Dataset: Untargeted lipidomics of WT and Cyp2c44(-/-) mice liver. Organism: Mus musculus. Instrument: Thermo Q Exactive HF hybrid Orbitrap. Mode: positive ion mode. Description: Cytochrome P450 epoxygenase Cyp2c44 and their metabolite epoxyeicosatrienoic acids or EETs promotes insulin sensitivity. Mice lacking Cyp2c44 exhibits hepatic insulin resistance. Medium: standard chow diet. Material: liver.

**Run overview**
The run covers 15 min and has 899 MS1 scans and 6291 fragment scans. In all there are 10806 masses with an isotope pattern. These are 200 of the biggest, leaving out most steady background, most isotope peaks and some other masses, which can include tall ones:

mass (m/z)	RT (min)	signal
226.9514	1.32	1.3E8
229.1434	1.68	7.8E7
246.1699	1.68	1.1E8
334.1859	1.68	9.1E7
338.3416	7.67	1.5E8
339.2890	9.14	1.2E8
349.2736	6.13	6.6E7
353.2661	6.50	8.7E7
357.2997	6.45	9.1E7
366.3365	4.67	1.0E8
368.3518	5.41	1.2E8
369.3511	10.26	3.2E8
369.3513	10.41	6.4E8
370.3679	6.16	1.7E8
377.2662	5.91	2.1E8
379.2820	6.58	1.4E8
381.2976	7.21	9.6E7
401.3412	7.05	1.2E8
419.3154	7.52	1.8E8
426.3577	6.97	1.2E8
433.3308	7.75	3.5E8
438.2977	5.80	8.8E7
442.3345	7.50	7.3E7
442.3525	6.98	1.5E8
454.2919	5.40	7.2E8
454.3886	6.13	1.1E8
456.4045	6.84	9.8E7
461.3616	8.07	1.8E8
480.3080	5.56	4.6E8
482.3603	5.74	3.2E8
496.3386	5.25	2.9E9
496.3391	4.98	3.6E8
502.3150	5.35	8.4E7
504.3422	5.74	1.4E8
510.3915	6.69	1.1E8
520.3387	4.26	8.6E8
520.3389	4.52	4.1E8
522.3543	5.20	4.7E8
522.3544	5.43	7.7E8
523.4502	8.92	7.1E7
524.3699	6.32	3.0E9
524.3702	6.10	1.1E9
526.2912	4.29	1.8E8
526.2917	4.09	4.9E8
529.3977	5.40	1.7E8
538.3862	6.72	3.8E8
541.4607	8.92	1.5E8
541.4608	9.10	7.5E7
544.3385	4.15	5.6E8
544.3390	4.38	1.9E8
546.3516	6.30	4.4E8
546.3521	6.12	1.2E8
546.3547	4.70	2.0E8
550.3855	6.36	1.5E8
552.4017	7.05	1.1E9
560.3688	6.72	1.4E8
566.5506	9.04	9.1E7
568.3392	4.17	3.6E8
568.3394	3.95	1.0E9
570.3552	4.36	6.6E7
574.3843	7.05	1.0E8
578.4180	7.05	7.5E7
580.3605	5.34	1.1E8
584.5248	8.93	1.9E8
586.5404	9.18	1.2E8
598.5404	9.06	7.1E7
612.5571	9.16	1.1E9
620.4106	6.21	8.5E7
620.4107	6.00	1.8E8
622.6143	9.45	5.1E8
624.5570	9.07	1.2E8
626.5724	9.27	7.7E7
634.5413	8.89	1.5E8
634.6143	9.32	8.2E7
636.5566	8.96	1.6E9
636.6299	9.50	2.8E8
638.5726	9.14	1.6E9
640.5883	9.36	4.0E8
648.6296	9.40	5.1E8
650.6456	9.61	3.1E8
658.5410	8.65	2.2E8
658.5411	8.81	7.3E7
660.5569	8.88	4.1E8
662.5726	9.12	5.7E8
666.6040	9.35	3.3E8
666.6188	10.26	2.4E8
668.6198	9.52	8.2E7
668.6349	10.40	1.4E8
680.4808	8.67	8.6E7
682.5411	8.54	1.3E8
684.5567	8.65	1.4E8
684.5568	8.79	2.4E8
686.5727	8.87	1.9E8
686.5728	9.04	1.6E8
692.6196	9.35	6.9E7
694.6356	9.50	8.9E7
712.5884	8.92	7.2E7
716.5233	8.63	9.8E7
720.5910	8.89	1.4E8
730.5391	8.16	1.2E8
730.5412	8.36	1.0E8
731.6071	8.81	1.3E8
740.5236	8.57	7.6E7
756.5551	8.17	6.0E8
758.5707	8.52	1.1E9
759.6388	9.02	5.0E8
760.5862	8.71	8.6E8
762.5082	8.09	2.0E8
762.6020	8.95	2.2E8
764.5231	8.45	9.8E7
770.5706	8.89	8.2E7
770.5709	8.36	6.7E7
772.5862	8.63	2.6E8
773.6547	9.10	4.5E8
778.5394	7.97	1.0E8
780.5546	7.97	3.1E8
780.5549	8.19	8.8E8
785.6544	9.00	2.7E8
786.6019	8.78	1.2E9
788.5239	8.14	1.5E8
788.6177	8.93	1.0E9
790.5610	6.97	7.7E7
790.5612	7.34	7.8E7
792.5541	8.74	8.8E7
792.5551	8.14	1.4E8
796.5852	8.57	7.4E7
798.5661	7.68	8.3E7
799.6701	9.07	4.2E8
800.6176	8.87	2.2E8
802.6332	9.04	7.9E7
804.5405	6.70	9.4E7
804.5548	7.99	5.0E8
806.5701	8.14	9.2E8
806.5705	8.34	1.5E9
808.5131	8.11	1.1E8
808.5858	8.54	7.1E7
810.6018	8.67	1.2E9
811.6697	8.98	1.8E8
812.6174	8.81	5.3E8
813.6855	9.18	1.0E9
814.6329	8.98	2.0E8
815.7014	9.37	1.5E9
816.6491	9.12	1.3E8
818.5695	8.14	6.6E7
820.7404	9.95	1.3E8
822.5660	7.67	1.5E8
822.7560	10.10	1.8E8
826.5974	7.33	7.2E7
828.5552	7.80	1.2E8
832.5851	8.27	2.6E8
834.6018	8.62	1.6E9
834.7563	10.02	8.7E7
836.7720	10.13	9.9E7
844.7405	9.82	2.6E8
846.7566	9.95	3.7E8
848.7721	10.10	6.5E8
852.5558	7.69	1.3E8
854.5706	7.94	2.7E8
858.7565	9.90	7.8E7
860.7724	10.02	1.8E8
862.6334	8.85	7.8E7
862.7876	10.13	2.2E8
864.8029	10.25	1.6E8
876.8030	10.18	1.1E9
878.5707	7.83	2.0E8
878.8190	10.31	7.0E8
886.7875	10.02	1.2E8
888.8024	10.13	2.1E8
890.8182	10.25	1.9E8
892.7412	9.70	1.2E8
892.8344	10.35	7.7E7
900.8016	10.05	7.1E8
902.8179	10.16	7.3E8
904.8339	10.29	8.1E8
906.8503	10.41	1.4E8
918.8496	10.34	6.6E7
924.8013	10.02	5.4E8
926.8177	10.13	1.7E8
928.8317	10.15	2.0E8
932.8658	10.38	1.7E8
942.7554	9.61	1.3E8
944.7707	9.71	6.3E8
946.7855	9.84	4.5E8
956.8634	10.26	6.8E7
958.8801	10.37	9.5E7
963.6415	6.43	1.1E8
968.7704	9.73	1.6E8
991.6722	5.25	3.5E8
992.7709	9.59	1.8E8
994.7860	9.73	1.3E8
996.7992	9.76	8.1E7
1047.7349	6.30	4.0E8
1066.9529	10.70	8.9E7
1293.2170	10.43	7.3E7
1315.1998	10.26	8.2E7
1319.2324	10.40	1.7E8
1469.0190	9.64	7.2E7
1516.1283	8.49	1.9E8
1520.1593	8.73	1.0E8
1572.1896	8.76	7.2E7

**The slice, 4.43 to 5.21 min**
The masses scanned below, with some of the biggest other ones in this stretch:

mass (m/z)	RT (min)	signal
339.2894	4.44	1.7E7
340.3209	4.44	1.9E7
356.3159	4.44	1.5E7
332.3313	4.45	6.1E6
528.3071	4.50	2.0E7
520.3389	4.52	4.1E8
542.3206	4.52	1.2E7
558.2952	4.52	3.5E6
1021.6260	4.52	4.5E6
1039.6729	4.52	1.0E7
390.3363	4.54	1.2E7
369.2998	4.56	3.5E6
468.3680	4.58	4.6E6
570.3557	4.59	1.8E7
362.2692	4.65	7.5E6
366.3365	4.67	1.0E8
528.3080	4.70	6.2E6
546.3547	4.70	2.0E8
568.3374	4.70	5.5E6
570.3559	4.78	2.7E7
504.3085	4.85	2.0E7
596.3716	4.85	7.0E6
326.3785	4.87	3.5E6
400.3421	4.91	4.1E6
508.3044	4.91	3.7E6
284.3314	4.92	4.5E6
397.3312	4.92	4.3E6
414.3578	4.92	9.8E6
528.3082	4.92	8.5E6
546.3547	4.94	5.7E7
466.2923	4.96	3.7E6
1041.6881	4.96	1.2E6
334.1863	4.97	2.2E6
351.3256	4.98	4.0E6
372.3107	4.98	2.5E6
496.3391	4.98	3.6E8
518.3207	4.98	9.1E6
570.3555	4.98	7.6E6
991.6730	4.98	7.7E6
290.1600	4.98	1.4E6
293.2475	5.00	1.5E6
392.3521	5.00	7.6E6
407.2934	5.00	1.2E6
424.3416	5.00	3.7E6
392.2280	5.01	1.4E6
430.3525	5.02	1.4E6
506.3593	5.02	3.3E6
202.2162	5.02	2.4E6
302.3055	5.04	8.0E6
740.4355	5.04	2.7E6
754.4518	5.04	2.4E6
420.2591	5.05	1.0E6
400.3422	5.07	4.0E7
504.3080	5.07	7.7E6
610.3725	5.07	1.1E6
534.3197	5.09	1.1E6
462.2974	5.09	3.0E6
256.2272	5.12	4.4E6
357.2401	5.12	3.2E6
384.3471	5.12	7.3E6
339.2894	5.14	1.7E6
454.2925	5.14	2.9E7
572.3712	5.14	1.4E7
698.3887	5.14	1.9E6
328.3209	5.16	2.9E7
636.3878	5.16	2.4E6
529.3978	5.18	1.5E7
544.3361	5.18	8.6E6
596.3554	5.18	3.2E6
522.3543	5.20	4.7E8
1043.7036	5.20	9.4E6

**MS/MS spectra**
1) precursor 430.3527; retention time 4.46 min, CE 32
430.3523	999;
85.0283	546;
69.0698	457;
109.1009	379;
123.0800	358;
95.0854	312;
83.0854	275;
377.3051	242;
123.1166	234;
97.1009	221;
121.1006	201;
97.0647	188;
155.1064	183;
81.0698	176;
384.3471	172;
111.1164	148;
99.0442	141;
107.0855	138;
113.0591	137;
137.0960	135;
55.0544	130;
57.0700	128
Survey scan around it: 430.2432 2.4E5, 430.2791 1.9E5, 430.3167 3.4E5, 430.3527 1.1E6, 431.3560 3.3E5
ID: Lipid: CAR 17:0;O (C24H47NO5, [M+H]+).

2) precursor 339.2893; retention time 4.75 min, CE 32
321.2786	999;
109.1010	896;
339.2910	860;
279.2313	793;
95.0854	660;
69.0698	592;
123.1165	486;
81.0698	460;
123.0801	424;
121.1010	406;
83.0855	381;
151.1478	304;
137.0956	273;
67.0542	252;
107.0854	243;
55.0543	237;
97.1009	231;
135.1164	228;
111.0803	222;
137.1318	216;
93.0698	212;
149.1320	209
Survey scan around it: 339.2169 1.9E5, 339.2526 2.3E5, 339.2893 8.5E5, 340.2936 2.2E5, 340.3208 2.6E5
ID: The ion is C21H39O3+.

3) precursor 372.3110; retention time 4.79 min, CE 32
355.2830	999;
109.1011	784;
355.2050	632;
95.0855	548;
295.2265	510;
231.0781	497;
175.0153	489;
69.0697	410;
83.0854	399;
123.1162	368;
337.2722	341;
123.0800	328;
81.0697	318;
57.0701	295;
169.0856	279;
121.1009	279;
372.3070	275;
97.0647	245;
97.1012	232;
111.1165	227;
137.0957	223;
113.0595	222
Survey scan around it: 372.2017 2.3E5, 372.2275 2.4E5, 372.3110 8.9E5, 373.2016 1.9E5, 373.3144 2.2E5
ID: C21H42NO4+; most likely C21H38O4 as [M+NH4]+. No structure assigned.

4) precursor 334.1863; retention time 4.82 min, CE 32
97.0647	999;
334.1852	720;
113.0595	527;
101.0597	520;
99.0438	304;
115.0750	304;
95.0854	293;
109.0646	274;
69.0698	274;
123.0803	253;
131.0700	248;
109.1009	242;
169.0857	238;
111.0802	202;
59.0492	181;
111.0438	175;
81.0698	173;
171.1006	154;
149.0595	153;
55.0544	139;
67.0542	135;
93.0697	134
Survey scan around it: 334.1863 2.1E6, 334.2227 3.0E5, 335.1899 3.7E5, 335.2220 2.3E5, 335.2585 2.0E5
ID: The ion is C15H28NO7+.

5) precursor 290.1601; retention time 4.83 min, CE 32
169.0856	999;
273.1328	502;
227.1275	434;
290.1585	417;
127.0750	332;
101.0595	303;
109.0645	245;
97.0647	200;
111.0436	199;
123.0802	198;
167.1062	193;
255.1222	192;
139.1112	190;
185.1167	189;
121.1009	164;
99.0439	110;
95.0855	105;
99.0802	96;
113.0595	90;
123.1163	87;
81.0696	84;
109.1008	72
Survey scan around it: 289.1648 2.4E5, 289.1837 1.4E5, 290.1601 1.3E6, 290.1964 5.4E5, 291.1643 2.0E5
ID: The ion is C13H24NO6+.

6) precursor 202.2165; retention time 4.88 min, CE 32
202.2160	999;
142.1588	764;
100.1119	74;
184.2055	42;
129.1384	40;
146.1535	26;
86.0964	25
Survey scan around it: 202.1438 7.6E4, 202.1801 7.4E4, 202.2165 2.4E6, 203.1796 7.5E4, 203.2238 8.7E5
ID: C12H28NO+; most likely C12H27NO as [M+H]+. No structure assigned. Likely class: Organonitrogen compounds.
Possible structures for C12H27NO [M+H]+ (probability): 4-(dibutylamino)butan-2-ol, CCCCN(CCCC)CCC(C)O (in silico) (16%) | other (84%)

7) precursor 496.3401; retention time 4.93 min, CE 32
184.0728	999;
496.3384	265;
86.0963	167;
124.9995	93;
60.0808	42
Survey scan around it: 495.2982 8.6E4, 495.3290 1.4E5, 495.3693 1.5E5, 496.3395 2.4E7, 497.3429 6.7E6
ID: lysophosphatidylcholine; LPC 16:0; C24H50NO7P; [M+H]+.

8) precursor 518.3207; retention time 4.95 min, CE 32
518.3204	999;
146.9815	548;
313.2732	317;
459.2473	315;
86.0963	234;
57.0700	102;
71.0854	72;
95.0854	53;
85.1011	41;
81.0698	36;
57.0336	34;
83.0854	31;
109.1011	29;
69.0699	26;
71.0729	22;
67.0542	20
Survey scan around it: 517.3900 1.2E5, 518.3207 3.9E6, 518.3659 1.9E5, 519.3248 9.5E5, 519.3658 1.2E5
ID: Comes out with scan 7, and together they fit one molecule, C24H50NO7P, as [M+H]+ there and [M+Na]+ here. Neutral losses: C3H9N to 459.2473. Probably LPC 16:0, C24H50NO7P, as [M+Na]+.

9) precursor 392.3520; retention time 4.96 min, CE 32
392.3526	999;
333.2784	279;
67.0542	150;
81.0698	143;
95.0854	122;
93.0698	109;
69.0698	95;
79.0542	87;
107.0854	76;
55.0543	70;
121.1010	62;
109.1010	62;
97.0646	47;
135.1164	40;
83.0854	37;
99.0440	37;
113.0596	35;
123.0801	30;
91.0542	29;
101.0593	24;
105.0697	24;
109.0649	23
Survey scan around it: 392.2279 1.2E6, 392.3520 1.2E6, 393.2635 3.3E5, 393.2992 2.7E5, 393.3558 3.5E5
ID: Neutral losses: C3H9N to 333.2784. Probably FA 20:3 ester of choline, C25H46NO2, as [M]+. The spectrum may be mixed.

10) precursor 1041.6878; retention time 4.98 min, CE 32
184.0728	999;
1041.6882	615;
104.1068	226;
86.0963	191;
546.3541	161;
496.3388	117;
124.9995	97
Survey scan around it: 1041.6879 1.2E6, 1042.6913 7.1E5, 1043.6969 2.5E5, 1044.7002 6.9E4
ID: Fragments with one fitting formula: 104.1068 C5H14NO+, 86.0963 C5H12N+. Commonly read as 104.1068 (choline), though other structures fit. Formula: undetermined. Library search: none.

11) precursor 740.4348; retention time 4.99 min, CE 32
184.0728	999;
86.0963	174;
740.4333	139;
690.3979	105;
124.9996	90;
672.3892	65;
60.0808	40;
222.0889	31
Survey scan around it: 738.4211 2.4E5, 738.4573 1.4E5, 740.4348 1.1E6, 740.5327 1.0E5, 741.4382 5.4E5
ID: Fragments with one fitting formula: 86.0963 C5H12N+. Ranked ion formulas (unconfirmed): C35H67NO13P+, score 0.64; C40H63NNaO10+, score 0.13. The first would be C35H66NO13P as [M+H]+. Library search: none.

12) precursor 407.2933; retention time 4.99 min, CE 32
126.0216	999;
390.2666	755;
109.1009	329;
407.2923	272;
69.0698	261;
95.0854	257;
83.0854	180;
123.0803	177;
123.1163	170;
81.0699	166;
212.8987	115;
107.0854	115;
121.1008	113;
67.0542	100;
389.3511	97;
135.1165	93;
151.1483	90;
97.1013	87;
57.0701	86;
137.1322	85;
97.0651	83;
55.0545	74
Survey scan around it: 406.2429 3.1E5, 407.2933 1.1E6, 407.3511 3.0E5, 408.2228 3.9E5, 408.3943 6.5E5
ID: The ion is C23H44KO3+. This ion alone may not settle the call.

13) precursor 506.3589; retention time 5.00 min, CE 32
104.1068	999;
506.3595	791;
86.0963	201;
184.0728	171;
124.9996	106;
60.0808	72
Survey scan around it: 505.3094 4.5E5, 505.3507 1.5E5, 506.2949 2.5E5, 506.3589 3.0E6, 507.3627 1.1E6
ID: Probably LPC O-18:2, C26H52NO6P, as [M+H]+.

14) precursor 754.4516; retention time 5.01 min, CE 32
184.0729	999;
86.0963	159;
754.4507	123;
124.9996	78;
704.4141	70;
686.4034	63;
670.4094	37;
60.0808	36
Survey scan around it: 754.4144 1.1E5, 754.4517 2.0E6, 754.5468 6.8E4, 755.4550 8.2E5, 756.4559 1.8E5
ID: Fragments with one fitting formula: 86.0963 C5H12N+. Ranked ion formulas (unconfirmed): C36H69NO13P+, score 0.68. The first would be C36H68NO13P as [M+H]+. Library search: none.

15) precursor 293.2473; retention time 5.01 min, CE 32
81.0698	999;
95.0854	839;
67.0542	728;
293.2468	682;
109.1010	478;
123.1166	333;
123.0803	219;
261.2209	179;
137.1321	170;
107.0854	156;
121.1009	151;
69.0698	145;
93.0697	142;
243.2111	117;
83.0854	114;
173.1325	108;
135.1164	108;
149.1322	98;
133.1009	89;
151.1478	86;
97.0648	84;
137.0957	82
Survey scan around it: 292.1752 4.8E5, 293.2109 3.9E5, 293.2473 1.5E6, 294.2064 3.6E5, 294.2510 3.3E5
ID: Neutral losses: CH4O to 261.2209. A weak lead: FA 18:3 methyl ester, C19H32O2, [M+H]+.

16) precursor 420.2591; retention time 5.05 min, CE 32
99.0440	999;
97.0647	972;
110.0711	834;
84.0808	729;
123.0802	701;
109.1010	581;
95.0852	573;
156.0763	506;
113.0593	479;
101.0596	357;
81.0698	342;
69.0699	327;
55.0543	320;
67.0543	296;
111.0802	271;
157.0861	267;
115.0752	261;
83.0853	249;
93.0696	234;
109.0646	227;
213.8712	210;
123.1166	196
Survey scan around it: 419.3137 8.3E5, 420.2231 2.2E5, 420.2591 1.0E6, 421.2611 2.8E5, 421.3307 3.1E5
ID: Ion formula probably C20H38NO8+.

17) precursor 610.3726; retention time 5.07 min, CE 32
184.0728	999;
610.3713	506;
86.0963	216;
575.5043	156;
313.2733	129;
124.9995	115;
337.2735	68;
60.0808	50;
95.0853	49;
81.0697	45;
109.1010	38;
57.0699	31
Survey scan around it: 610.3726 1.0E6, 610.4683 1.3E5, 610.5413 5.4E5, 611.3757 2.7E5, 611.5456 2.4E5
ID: A weak lead: PC 21:1;O2, C29H56NO10P, [M+H]+. A better scan would help confirm this.

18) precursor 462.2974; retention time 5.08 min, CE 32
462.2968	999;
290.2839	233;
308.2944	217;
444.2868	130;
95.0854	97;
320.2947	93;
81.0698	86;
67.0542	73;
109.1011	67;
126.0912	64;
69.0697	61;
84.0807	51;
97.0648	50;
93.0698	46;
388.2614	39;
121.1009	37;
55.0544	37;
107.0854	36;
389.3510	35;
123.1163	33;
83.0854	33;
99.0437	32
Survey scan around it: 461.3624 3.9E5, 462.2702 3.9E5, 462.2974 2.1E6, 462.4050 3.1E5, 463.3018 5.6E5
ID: Neutral losses: H2O to 444.2868. Probably LPE O-18:3, C23H44NO6P, as [M+H]+.

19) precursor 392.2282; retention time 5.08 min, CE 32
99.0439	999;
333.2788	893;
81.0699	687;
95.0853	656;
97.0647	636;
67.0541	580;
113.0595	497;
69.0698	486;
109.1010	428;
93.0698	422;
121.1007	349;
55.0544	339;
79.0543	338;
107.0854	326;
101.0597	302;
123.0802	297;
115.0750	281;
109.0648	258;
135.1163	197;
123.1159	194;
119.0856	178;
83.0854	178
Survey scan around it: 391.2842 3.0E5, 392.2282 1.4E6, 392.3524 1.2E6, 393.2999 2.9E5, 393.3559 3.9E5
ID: Ion formula probably C18H34NO8+. The spectrum may be mixed.

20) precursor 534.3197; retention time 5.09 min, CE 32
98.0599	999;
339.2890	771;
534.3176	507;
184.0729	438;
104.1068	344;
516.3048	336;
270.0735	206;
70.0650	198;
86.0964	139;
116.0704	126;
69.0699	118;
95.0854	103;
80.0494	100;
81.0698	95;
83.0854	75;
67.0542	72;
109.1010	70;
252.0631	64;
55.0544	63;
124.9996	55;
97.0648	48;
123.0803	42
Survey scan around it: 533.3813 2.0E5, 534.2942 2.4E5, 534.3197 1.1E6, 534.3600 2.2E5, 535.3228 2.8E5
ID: Ion formula probably C24H50NNaO8P+. This spectrum alone may not be enough to confirm it.

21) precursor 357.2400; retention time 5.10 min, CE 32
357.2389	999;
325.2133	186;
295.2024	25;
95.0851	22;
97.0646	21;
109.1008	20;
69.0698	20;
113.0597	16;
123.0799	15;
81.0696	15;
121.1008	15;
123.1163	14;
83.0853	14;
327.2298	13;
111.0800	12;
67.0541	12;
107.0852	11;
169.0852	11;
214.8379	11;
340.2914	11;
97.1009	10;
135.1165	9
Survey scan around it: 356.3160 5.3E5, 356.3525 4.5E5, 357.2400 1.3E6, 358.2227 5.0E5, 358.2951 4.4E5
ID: Neutral losses: CH4O to 325.2133. Ion formula probably C21H34NaO3+.

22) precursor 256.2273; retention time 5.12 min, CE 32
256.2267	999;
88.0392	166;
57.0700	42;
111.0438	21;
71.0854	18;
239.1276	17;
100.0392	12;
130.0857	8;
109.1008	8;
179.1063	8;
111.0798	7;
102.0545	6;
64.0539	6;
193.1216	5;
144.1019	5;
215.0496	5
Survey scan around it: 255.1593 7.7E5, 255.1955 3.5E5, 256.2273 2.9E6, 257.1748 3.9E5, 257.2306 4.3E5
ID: [M+H]+ of C15H29NO2; a weak lead is 3-dodecyl-1,3-oxazolidin-2-one, CCCCCCCCCCCCN1CCOC1=O or something close to it. Likely class: Azolidines.

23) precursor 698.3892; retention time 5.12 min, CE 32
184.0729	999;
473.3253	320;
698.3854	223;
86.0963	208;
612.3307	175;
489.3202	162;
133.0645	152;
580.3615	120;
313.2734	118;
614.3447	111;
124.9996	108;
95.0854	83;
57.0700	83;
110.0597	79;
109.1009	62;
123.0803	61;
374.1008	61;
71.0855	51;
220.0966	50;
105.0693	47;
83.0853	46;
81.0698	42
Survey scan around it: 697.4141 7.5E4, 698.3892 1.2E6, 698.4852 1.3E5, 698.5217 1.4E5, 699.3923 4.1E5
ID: Fragments with one fitting formula: 109.1009 C8H13+, 95.0854 C7H11+, 86.0963 C5H12N+, 71.0855 C5H11+, 57.0700 C4H9+. Ranked ion formulas (unconfirmed): C32H61NO13P+, score 0.46; C39H56NO10+, score 0.15; C37H57NNaO10+, score 0.09. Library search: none.

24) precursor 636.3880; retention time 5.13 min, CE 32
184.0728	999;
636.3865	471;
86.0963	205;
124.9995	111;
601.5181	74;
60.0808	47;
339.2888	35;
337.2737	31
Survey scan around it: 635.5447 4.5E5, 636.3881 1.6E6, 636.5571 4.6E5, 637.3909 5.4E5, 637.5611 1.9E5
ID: Ion formula probably C31H59NO10P+.

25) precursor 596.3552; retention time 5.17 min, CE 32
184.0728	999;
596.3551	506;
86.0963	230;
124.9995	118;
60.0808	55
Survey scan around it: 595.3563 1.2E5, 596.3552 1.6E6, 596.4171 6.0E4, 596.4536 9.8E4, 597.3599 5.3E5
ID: Probably PC 20:1;O2, C28H54NO10P, as [M+H]+.

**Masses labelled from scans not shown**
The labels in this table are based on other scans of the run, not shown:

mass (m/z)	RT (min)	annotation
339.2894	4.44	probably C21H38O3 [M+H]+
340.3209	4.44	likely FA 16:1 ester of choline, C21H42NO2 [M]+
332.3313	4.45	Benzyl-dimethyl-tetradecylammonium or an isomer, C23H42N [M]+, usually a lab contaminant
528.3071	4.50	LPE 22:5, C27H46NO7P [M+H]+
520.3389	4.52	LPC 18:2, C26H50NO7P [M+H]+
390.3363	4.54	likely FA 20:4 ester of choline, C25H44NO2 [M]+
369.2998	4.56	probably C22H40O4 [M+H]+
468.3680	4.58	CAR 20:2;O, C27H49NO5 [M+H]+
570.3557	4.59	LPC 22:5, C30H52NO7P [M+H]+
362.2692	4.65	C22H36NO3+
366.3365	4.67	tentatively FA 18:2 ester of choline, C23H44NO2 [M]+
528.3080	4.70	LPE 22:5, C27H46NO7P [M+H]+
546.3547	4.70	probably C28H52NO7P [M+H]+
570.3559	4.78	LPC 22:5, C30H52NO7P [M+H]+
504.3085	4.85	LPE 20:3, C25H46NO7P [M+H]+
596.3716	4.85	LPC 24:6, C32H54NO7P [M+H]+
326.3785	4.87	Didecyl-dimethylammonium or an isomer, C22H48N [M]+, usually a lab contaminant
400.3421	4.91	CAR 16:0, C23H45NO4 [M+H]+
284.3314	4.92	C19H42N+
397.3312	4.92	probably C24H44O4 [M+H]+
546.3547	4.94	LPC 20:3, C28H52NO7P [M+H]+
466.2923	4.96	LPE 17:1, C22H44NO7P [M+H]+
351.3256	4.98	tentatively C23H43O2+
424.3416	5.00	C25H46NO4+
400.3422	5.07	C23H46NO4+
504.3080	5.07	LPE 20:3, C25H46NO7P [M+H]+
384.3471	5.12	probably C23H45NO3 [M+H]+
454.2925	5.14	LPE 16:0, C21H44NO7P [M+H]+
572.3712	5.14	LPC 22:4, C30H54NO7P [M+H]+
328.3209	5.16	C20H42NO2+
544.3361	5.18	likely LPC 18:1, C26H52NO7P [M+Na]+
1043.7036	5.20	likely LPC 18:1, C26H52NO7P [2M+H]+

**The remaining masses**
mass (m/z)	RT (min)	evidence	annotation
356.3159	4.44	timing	probably [M+NH4]+ of the molecule that gives 339.2894 (C21H38O3)
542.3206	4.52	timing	probably [M+Na]+ of the molecule that gives 520.3389 (LPC 18:2)
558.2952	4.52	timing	probably [M+K]+ of the molecule that gives 520.3389 (LPC 18:2)
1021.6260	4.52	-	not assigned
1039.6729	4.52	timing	probably [2M+H]+ of the molecule that gives 520.3389 (LPC 18:2)
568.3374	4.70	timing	probably [M+Na]+ of the molecule that gives 546.3547 (C28H52NO7P)
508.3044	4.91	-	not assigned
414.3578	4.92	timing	probably [M+NH4]+ of the molecule that gives 397.3312 (C24H44O4)
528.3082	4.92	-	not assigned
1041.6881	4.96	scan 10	not assigned
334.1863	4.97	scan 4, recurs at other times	C15H28NO7+ (perhaps background, or a peak's tail)
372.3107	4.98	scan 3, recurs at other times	probably C21H38O4 [M+NH4]+ (perhaps background, or a peak's tail)
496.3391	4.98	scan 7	LPC 16:0, C24H50NO7P [M+H]+
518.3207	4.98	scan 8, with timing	probably [M+Na]+ of the molecule that gives 496.3391 (LPC 16:0)
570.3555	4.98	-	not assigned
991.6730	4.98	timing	probably [2M+H]+ of the molecule that gives 496.3391 (LPC 16:0)
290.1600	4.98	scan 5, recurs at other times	C13H24NO6+ (perhaps background, or a peak's tail)
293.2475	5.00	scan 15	tentatively FA 18:3 methyl ester, C19H32O2 [M+H]+
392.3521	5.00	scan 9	likely FA 20:3 ester of choline, C25H46NO2 [M]+ (the spectrum may be mixed)
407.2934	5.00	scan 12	probably C23H44KO3+
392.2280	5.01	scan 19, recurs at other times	tentatively C18H34NO8+ (the spectrum may be mixed) (perhaps background, or a peak's tail)
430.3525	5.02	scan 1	CAR 17:0;O, C24H47NO5 [M+H]+
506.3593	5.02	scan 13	likely LPC O-18:2, C26H52NO6P [M+H]+
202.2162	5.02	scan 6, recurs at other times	probably C12H27NO [M+H]+ (perhaps background, or a peak's tail)
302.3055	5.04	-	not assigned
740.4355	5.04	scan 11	not assigned
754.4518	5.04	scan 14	not assigned
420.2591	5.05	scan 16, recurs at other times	tentatively C20H38NO8+ (perhaps background, or a peak's tail)
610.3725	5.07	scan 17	tentatively PC 21:1;O2, C29H56NO10P [M+H]+
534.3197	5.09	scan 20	tentatively C24H50NNaO8P+
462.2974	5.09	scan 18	likely LPE O-18:3, C23H44NO6P [M+H]+
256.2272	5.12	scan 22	tentatively 3-dodecyl-1,3-oxazolidin-2-one or an isomer, C15H29NO2 [M+H]+
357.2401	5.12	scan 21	tentatively C21H34NaO3+
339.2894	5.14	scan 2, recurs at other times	C21H39O3+ (perhaps background, or a peak's tail)
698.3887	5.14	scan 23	not assigned
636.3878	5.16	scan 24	tentatively C31H59NO10P+
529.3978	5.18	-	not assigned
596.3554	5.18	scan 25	likely PC 20:1;O2, C28H54NO10P [M+H]+
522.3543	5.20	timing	probably [M+H]+ of the molecule that gives 544.3361 (likely LPC 18:1)

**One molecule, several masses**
- At 4.44 min, 2 masses probably come from one molecule, C21H38O3: 339.2894 [M+H]+ and 356.3159 [M+NH4]+.
- At 4.52 min, 4 masses probably come from one molecule, LPC 18:2 (C26H50NO7P): 520.3389 [M+H]+, 542.3206 [M+Na]+, 558.2952 [M+K]+ and 1039.6729 [2M+H]+.
- At 4.70 min, 2 masses probably come from one molecule, C28H52NO7P: 546.3547 [M+H]+ and 568.3374 [M+Na]+.
- At 4.92 min, 2 masses probably come from one molecule, C24H44O4: 397.3312 [M+H]+ and 414.3578 [M+NH4]+.
- At 4.98 min, 3 masses probably come from one molecule, LPC 16:0 (C24H50NO7P): 496.3391 [M+H]+, 518.3207 [M+Na]+ and 991.6730 [2M+H]+.
- At 5.18 min, 2 masses probably come from one molecule, likely LPC 18:1 (C26H52NO7P): 544.3361 [M+Na]+ and 522.3543 [M+H]+.